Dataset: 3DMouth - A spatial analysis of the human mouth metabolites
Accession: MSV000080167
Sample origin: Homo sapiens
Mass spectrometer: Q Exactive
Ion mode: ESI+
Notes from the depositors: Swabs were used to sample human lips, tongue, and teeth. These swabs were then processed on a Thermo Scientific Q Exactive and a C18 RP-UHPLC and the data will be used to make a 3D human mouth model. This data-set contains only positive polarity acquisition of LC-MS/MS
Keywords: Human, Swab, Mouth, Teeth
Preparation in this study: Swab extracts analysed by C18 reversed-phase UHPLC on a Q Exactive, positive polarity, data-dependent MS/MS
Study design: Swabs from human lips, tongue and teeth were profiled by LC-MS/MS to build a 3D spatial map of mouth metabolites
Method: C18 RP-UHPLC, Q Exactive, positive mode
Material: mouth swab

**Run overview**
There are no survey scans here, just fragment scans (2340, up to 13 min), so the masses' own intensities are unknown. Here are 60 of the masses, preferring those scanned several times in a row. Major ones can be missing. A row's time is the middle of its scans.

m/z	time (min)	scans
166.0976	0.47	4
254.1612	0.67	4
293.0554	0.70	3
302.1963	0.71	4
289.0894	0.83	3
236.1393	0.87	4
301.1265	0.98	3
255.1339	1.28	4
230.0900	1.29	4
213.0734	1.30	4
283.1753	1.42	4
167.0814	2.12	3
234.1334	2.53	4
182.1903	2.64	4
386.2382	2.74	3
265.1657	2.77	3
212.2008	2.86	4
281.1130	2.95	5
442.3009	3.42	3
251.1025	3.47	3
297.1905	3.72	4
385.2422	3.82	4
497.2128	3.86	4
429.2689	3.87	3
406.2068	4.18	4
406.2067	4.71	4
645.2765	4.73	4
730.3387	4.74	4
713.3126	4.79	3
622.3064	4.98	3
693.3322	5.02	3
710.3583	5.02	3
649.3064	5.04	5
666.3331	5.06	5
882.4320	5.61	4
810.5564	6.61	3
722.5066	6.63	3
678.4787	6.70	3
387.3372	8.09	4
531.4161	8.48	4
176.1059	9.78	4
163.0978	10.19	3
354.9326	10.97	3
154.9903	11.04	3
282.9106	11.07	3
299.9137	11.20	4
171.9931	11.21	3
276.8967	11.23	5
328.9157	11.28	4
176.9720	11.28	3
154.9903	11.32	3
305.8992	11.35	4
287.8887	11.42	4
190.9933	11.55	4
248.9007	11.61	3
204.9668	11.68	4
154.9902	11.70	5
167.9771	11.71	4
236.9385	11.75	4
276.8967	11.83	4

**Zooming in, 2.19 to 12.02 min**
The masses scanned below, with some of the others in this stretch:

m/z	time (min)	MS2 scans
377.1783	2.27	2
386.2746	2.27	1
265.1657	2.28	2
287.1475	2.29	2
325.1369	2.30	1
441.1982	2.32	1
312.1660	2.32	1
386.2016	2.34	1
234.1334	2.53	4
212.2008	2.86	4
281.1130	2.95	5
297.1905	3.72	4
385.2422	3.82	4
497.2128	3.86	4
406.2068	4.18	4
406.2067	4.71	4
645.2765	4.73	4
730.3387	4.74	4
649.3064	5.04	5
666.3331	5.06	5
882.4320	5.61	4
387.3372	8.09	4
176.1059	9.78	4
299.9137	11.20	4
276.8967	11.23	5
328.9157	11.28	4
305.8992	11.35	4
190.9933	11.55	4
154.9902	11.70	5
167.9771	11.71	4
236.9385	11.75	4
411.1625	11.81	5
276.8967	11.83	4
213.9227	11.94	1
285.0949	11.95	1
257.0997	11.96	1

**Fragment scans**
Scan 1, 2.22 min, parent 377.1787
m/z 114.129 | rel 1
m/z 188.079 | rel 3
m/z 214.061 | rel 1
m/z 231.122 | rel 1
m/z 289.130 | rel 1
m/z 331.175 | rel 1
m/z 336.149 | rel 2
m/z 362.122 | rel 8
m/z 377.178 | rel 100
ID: The ion is C15H30NaO9+. This ion alone may not settle the call.

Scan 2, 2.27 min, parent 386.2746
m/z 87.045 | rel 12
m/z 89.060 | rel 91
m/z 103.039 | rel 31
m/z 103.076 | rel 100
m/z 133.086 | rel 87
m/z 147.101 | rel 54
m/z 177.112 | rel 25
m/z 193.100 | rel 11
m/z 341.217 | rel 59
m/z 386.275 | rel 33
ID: Best ion formula, uncertain: C17H40NO8+. Estimated probability 0.59.
Peaks: 87.045 C4H7O2+ | 89.060 C4H9O2+ | 103.039 C4H7O3+ | 103.076 C5H11O2+ | 147.101 C7H15O3+ | 177.112 C8H17O4+ | 341.217 C15H33O8+ (loss of C2H7N) | 386.275 precursor

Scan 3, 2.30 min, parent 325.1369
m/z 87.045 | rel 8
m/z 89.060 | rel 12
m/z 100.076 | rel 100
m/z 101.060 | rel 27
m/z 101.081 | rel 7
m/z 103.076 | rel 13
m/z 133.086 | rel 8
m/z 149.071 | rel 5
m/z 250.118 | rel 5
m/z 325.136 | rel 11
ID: Fragments with one fitting formula: 89.060 C4H9O2+, 87.045 C4H7O2+. No formula scored well. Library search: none.

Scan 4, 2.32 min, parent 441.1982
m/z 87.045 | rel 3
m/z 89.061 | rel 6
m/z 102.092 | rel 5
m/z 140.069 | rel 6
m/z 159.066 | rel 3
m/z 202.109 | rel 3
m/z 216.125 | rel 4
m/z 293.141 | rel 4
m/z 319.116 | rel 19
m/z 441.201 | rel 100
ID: C23H26N6NaO2+; most likely C23H26N6O2 as [M+Na]+. No structure assigned. This ion alone may not settle the call. Estimated probability 0.74.
Peaks: 87.045 C4H7O2+ | 102.092 C5H12NO+ | 202.109 C10H12N5+ | 441.201 precursor

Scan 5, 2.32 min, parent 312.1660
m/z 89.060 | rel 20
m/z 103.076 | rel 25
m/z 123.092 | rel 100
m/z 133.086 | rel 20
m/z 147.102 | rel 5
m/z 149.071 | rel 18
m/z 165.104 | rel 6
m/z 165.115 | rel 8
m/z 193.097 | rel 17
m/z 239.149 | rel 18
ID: Best ion formula, uncertain: C12H26NO8+. This ion alone may not settle the call. Some main peaks are unassigned, so the spectrum may be mixed.

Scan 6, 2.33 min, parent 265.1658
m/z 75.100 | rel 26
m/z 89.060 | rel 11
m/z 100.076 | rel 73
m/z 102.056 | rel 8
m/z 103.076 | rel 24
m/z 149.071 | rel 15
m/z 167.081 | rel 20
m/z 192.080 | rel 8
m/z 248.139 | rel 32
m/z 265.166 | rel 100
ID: C13H21N4O2+; most likely C13H20N4O2 as [M+H]+. No structure assigned. Estimated probability 0.85.
Peaks: 100.076 C5H10NO+ | 102.056 C4H8NO2+ | 103.076 C5H11O2+ | 149.071 C8H9N2O+ | 167.081 C8H11N2O2+ (loss of C5H10N2) | 248.139 C13H18N3O2+ (loss of NH3) | 265.166 precursor

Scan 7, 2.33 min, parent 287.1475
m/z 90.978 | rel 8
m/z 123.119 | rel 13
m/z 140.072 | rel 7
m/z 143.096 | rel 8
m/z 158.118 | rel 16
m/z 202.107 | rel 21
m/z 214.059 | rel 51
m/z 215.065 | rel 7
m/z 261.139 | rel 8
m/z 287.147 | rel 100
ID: Comes out with scan 6, and the two masses fit one molecule, C13H20N4O2, as [M+H]+ there and [M+Na]+ here. So this ion is probably C13H20N4NaO2+.
Peaks: 90.978 C3NaO2+ | 123.119 C9H15+ | 140.072 C7H10NO2+ | 158.118 C8H16NO2+ | 214.059 C9H9N3NaO2+ (loss of C4H11N) | 287.147 precursor

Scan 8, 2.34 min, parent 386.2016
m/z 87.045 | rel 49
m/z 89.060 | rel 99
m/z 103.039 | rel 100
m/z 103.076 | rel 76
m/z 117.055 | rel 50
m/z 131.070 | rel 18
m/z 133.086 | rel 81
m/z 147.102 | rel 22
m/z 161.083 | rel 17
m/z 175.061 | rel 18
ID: Best ion formula, uncertain: C15H32NO10+. Estimated probability 0.67.
Peaks: 87.045 C4H7O2+ | 89.060 C4H9O2+ | 103.039 C4H7O3+ | 103.076 C5H11O2+ | 117.055 C5H9O3+ | 131.070 C6H11O3+ | 147.102 C7H15O3+ | 161.083 C7H13O4+ | 175.061 C7H11O5+

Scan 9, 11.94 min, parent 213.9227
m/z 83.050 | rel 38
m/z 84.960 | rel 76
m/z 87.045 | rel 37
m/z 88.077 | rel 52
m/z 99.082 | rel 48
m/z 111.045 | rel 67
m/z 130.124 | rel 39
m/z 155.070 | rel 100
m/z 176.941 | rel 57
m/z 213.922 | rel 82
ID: Reads as iron adduct ion (FeC5H3N2O2Cl+). Estimated probability 0.87.

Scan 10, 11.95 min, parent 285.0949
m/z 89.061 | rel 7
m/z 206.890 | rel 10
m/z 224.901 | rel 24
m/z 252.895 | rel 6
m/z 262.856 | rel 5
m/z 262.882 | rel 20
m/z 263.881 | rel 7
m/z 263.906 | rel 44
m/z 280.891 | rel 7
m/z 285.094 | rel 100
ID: Best ion formula, uncertain: C11H18NaO7+. This ion alone may not settle the call.

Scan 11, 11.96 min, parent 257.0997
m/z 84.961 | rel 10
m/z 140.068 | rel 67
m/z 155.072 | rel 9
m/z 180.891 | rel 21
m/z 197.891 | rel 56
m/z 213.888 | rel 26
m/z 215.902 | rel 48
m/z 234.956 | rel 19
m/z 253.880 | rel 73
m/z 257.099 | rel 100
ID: Best ion formula, uncertain: C10H18NaO6+. This ion alone may not settle the call. Some main peaks are unassigned, so the spectrum may be mixed.

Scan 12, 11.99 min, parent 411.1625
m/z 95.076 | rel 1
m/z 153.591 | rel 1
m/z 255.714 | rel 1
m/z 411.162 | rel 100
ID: The ion is C18H28NaO9+. This ion alone may not settle the call.

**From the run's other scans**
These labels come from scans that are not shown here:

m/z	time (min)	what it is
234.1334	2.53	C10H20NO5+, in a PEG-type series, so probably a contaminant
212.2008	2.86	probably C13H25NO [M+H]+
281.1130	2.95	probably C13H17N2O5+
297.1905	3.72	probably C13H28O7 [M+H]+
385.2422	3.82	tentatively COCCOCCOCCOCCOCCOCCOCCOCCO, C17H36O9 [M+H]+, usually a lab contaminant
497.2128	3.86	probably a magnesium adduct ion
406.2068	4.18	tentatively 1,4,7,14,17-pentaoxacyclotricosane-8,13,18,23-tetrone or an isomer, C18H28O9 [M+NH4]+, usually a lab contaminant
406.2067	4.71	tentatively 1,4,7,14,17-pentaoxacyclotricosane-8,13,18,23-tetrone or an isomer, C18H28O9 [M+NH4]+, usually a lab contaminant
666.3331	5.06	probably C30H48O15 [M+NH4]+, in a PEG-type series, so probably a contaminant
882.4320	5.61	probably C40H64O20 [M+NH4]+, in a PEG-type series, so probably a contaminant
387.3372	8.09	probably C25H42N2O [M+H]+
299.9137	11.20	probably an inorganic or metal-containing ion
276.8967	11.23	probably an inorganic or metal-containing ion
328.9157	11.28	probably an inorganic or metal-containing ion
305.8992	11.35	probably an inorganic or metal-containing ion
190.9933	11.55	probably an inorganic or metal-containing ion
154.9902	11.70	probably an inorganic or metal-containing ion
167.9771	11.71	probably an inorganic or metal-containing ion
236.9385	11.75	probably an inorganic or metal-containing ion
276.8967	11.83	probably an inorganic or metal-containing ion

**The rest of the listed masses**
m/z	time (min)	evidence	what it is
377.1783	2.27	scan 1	probably C15H30NaO9+
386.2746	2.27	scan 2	tentatively C17H40NO8+
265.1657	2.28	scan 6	probably C13H20N4O2 [M+H]+
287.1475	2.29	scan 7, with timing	probably [M+Na]+ of the molecule that gives 265.1657 (C13H20N4O2)
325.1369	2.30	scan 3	unknown
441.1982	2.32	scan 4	probably C23H26N6O2 [M+Na]+
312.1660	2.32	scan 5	tentatively C12H26NO8+ (the spectrum may be mixed)
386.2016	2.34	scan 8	tentatively C15H32NO10+
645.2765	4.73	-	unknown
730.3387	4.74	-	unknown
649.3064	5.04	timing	probably [M+H]+ of the molecule that gives 666.3331 (C30H48O15), in a PEG-type series, so probably a contaminant
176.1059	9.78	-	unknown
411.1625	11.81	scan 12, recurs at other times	probably C18H28NaO9+ (perhaps background, or a peak's tail)
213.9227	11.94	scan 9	probably an iron adduct ion
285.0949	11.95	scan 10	tentatively C11H18NaO7+
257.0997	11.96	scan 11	tentatively C10H18NaO6+ (the spectrum may be mixed)

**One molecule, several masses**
- At 2.28 min, 2 masses probably come from one molecule, C13H20N4O2: 265.1657 [M+H]+ and 287.1475 [M+Na]+.
- At 5.06 min, 2 masses probably come from one molecule, C30H48O15, in a PEG-type series, so probably a contaminant: 666.3331 [M+NH4]+ and 649.3064 [M+H]+.